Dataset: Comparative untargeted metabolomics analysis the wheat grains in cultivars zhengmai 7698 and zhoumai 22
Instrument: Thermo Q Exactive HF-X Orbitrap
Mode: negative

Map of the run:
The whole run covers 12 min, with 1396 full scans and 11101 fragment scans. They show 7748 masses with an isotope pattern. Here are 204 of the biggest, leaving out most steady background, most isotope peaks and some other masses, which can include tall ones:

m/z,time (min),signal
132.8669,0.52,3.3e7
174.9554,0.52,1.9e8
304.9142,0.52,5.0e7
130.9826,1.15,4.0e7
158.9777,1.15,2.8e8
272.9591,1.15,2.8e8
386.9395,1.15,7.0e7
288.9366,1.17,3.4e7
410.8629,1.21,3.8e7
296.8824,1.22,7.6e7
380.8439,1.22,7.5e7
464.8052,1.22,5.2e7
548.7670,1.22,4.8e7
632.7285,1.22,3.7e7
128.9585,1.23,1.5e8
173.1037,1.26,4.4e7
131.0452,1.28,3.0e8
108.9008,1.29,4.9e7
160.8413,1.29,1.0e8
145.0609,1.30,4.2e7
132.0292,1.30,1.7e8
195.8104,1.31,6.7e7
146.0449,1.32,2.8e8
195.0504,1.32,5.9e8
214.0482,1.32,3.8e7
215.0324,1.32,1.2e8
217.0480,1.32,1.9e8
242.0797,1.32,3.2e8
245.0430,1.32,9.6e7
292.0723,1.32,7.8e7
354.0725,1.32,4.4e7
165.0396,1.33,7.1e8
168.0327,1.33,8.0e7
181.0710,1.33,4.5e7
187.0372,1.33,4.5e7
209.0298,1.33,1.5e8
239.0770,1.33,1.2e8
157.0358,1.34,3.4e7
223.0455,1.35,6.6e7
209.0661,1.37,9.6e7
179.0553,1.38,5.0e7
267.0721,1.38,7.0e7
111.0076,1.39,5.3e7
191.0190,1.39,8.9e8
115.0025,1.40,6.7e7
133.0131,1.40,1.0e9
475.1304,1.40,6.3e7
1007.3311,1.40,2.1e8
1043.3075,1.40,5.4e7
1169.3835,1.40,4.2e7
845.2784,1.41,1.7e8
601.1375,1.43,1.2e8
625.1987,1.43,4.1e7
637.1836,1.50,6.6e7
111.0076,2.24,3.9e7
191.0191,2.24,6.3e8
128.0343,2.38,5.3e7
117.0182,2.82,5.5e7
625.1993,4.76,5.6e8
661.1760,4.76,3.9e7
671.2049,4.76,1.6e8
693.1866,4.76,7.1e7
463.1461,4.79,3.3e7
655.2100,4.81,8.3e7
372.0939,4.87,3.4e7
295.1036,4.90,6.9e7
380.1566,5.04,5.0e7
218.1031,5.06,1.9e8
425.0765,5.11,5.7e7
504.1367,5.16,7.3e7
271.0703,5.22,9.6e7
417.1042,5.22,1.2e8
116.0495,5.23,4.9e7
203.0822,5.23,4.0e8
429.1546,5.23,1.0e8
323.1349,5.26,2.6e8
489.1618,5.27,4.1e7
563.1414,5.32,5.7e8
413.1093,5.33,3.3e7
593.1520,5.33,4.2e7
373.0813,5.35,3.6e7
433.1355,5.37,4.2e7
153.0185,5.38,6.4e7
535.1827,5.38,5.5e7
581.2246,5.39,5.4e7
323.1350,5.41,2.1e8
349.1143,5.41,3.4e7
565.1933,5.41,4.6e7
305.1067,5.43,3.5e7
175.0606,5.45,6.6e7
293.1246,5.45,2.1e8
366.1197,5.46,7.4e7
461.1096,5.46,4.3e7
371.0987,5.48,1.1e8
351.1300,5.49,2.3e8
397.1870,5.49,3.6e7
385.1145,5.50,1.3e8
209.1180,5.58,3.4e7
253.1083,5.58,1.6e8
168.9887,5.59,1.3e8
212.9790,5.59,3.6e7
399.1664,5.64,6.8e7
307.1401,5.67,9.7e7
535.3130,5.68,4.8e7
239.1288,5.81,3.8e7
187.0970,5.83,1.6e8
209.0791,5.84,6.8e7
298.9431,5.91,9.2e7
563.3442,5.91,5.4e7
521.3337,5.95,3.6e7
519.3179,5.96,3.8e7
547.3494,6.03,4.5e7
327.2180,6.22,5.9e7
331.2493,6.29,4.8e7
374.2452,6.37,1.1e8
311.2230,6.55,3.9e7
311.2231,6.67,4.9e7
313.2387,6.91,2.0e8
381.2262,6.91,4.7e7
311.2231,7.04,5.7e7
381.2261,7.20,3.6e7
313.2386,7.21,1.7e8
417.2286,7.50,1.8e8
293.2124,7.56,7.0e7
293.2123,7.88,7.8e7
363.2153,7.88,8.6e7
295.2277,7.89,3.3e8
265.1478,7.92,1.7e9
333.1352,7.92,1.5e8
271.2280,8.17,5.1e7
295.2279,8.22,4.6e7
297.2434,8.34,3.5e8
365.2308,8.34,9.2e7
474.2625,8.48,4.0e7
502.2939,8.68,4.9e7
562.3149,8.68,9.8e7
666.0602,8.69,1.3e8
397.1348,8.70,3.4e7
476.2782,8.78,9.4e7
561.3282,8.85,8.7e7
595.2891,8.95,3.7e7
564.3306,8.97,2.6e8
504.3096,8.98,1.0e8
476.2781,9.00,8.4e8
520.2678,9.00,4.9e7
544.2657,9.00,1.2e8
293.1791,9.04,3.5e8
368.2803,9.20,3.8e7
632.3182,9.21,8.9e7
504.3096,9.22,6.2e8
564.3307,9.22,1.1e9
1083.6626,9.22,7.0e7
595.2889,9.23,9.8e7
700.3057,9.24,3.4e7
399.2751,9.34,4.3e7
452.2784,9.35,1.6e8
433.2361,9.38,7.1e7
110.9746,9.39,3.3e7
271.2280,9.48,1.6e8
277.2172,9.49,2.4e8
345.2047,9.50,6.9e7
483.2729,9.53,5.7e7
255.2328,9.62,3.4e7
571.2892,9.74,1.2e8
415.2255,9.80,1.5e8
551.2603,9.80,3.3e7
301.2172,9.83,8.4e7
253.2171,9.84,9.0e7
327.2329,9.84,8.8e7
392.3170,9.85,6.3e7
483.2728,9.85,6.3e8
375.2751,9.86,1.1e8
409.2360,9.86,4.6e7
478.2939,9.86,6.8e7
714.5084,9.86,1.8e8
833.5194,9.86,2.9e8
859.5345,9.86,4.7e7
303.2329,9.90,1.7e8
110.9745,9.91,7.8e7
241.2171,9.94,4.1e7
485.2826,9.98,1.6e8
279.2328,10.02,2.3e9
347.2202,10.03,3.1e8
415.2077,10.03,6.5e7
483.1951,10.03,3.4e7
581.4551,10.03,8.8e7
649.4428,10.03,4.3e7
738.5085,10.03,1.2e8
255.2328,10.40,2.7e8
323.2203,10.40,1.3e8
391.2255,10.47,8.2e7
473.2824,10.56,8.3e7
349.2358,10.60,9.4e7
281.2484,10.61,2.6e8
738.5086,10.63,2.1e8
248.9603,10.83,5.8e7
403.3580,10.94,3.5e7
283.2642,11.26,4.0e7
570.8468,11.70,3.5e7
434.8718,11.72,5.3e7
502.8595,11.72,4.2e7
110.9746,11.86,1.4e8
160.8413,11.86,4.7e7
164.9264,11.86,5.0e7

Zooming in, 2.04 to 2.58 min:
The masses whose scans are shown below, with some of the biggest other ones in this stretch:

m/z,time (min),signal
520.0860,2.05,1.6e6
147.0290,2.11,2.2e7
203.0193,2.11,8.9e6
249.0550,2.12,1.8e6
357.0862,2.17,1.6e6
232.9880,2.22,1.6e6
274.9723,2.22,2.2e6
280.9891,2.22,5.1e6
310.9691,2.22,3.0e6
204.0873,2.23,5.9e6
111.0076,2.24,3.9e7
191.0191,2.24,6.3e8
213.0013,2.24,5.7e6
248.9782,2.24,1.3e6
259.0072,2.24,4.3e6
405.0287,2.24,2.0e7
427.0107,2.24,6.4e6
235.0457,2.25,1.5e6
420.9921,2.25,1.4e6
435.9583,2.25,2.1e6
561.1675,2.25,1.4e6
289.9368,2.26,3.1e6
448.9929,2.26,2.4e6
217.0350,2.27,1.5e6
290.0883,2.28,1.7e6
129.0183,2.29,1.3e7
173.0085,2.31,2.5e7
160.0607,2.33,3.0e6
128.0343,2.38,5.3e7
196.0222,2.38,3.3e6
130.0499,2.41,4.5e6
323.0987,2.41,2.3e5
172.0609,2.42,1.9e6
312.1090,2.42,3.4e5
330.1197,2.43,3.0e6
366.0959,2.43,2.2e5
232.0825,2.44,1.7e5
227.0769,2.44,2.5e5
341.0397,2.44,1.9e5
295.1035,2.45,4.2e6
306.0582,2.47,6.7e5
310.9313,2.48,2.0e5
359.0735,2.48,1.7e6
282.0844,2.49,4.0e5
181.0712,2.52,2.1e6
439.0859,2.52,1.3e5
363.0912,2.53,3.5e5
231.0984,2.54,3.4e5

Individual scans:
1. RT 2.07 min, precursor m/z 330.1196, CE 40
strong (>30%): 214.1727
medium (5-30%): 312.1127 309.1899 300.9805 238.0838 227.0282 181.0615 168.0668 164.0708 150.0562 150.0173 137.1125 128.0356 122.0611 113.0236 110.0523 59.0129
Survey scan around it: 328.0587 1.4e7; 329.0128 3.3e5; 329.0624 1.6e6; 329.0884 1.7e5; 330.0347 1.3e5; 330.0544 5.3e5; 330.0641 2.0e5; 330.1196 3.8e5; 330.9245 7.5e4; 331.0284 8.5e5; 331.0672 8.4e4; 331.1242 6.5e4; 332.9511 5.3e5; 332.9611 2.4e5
No confident match or formula. The spectrum may be mixed.

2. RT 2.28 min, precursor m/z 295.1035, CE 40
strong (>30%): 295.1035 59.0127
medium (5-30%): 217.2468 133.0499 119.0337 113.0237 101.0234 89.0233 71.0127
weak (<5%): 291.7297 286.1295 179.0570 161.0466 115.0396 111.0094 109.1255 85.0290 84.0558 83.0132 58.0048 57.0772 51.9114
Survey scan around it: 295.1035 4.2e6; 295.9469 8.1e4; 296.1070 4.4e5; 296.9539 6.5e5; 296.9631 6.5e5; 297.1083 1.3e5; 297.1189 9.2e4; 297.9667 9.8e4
Mass differences fit C6H10O5 to 133.0499.

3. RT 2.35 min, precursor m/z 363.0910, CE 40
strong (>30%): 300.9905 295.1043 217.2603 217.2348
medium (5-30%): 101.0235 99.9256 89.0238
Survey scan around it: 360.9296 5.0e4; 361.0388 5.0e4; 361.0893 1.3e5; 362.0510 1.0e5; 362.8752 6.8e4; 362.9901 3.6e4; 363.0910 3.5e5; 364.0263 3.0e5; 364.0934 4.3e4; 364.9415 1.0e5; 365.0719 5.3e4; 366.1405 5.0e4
Ion formula C12H20NaO11-; adduct and structure open. This ion alone may not settle the call. Some main peaks are unassigned, so the spectrum may be mixed.

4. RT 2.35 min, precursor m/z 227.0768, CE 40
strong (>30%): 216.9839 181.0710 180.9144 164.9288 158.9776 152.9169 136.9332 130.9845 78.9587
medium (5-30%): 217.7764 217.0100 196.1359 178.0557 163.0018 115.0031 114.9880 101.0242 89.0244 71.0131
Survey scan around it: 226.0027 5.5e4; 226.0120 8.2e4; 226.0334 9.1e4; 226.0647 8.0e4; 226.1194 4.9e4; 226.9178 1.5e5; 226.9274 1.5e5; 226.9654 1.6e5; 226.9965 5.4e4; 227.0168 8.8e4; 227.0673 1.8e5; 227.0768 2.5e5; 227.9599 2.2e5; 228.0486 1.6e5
Ion formula C7H15O8-; adduct and structure open. Some main peaks are unassigned, so the spectrum may be mixed. The spectrum may be mixed.

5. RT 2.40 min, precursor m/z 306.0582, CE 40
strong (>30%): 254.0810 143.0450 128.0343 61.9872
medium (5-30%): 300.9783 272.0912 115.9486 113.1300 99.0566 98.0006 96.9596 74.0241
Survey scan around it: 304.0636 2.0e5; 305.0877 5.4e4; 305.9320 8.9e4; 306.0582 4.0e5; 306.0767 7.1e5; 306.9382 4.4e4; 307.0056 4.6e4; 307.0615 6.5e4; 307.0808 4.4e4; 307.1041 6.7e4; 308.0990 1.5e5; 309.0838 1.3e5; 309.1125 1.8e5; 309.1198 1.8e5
Unassigned. The spectrum may be mixed.

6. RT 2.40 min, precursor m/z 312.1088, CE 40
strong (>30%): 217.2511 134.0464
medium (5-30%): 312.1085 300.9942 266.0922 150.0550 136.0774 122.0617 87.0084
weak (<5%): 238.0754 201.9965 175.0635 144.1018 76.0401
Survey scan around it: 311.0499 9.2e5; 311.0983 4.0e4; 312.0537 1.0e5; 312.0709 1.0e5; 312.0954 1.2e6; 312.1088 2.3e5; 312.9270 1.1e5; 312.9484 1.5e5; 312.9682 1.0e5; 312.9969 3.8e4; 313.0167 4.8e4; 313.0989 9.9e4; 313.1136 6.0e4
Ion formula C14H18NO7-; adduct and structure open. This ion alone may not settle the call. The spectrum may be mixed.

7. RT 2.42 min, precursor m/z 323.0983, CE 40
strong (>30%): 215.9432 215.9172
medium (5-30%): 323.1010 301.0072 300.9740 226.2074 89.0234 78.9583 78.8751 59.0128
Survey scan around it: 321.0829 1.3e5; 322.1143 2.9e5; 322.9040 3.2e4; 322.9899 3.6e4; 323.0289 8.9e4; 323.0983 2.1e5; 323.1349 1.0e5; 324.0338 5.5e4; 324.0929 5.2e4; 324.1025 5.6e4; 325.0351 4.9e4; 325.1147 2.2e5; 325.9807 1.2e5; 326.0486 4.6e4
Tentative composition C12H19O10-. A better scan would help confirm this. Some main peaks are unassigned, so the spectrum may be mixed. The spectrum may be mixed.

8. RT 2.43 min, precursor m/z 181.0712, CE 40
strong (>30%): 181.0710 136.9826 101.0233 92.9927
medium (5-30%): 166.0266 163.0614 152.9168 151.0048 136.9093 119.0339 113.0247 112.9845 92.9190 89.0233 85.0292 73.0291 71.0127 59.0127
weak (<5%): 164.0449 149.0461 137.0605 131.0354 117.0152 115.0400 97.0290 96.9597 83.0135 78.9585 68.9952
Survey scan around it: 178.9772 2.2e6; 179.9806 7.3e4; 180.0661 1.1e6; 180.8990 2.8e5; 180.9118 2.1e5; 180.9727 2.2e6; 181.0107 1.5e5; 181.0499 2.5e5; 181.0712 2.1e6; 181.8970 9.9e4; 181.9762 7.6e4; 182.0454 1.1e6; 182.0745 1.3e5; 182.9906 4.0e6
Tentative composition C6H13O6-. Some main peaks are unassigned, so the spectrum may be mixed. The spectrum may be mixed.

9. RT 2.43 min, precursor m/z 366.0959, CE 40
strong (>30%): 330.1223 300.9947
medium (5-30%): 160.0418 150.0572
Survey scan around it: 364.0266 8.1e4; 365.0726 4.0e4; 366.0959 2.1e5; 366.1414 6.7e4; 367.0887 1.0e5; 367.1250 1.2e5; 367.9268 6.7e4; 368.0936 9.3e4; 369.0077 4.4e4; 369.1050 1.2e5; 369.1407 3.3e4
Ion formula C14H21ClNO8-; adduct and structure open. This ion alone may not settle the call. Some main peaks are unassigned, so the spectrum may be mixed.

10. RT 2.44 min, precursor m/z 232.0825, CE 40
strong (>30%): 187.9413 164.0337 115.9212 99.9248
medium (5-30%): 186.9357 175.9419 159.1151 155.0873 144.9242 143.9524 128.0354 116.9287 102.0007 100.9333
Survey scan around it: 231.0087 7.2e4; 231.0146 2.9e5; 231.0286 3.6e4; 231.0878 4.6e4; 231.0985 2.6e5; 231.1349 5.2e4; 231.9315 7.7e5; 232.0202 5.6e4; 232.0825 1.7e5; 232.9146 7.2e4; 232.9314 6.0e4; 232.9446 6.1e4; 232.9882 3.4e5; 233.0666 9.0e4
Reads as inorganic or metal-containing ion. (p = 0.80) The spectrum may be mixed.

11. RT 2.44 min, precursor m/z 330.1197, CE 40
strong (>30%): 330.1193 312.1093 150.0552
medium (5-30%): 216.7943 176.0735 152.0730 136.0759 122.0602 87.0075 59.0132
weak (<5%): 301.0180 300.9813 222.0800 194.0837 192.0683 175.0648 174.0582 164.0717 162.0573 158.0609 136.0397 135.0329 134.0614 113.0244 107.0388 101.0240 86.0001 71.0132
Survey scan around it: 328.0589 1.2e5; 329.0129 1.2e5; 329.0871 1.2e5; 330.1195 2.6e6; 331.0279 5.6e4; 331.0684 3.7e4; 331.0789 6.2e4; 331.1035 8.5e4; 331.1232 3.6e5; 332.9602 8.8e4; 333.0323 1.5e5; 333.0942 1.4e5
Mass differences fit C6H12O6 to 150.0552.

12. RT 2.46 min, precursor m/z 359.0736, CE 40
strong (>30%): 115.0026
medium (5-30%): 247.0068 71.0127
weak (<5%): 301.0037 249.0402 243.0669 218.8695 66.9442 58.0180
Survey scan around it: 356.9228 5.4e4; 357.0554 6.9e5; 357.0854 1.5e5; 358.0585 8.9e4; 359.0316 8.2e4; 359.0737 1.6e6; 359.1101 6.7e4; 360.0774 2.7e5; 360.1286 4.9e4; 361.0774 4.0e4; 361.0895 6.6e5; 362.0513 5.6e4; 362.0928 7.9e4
Tentative composition C13H15N2O10-. (p = 0.60).
Peak assignments:
- 71.0127 C3H3O2-
- 115.0026 C4H3O4-

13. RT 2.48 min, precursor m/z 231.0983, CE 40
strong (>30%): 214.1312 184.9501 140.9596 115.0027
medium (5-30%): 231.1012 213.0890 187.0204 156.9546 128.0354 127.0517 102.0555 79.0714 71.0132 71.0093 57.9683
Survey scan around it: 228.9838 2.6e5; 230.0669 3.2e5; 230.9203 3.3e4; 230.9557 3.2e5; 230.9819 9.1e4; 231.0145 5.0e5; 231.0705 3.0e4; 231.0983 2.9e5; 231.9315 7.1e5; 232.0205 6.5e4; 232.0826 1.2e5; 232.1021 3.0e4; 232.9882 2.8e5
Unassigned. The spectrum may be mixed.

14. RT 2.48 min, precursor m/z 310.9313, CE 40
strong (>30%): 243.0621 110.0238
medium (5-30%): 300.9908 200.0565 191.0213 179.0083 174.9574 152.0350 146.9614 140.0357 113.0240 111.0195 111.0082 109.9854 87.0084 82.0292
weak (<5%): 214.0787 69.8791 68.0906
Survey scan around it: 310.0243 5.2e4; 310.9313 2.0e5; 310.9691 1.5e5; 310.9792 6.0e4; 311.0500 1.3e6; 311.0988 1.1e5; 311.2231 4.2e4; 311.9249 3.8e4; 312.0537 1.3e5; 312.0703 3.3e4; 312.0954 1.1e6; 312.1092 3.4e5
Reads as inorganic or metal-containing ion. A better scan would help confirm this. (p = 0.78) The spectrum may be mixed.

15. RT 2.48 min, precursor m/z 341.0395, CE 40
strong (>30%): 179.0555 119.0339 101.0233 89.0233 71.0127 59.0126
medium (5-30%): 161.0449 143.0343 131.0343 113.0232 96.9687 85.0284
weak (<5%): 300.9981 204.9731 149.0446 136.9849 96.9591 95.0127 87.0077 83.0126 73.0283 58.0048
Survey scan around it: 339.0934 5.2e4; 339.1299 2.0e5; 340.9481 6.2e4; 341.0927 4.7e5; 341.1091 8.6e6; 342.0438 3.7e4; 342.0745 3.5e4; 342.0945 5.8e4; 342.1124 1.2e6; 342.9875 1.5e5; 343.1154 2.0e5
Tentative composition C9H14N2O10P-. This ion alone may not settle the call. (p = 0.85) The spectrum may be mixed.
Peak assignments:
- 59.0126 C2H3O2-
- 71.0127 C3H3O2-
- 85.0284 C4H5O2-
- 89.0233 C3H5O3-
- 96.9687 H2O4P-
- 101.0233 C4H5O3-
- 113.0232 C5H5O3-
- 119.0339 C4H7O4-
- 131.0343 C5H7O4-
- 143.0343 C6H7O4-
- 161.0449 C6H9O5-
- 179.0555 C6H11O6-

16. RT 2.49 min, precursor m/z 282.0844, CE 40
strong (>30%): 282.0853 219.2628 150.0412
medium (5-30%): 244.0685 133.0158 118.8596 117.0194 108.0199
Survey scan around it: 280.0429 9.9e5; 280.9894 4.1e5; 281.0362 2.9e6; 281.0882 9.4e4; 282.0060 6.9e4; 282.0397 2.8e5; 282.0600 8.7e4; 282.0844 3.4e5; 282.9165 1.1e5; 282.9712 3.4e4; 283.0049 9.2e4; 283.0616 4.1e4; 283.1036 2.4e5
Ion formula C10H12N5O5-; adduct and structure open. (p = 1.00). Likely class: Purine nucleosides.
Peak assignments:
- 108.0199 C4H2N3O-
- 150.0412 C5H4N5O-
- 282.0853 C10H12N5O5- (precursor)

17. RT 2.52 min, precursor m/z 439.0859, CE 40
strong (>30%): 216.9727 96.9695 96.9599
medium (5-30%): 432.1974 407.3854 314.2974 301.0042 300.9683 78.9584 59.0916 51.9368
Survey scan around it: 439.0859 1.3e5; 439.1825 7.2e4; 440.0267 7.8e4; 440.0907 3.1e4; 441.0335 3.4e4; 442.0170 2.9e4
Reads as inorganic or metal-containing ion. (p = 0.65)

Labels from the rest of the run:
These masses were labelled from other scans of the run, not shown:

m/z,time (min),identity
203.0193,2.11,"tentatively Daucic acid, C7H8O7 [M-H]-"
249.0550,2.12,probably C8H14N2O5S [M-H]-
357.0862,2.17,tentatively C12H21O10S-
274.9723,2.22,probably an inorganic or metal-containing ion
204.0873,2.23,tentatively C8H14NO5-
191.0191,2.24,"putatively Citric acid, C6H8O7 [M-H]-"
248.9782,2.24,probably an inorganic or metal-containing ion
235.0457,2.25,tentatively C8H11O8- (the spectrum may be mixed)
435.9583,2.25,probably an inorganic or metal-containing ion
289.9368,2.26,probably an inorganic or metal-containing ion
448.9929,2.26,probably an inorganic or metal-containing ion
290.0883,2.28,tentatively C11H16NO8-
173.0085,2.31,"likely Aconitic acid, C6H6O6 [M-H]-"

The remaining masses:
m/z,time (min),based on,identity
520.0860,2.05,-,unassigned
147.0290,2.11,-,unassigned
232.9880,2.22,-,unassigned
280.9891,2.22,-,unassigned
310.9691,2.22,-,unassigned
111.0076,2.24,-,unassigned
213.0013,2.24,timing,probably [M+Na-2H]- of the molecule that gives 191.0191 (putatively Citric acid)
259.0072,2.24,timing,probably [M-H+HCOONa]- of the molecule that gives 191.0191 (putatively Citric acid)
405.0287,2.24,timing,probably [2M+Na-2H]- of the molecule that gives 191.0191 (putatively Citric acid)
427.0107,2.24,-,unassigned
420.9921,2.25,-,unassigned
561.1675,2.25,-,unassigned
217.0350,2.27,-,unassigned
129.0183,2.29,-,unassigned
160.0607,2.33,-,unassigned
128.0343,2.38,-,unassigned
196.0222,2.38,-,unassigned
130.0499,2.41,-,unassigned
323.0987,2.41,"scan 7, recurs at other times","tentatively C12H19O10- (the spectrum may be mixed) (perhaps background, or a peak's tail)"
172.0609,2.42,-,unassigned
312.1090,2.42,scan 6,probably C14H18NO7- (the spectrum may be mixed)
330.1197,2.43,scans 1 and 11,unassigned
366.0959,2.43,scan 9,probably C14H21ClNO8- (the spectrum may be mixed)
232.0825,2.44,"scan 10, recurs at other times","probably an inorganic or metal-containing ion (perhaps background, or a peak's tail)"
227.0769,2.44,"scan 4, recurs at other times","probably C7H15O8- (the spectrum may be mixed) (perhaps background, or a peak's tail)"
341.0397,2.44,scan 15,tentatively C9H14N2O10P- (the spectrum may be mixed)
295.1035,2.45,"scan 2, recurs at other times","unassigned (perhaps background, or a peak's tail)"
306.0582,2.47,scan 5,unassigned
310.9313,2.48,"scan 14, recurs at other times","probably an inorganic or metal-containing ion (perhaps background, or a peak's tail)"
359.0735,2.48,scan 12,tentatively C13H15N2O10-
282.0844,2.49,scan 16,C10H12N5O5-
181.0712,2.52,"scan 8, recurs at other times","tentatively C6H13O6- (the spectrum may be mixed) (perhaps background, or a peak's tail)"
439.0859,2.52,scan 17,probably an inorganic or metal-containing ion
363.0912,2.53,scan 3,probably C12H20NaO11- (the spectrum may be mixed)
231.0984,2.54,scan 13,unassigned

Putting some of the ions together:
- At 2.24 min, 4 masses probably come from one molecule, putatively Citric acid (C6H8O7): 191.0191 [M-H]-, 213.0013 [M+Na-2H]-, 259.0072 [M-H+HCOONa]- and 405.0287 [2M+Na-2H]-.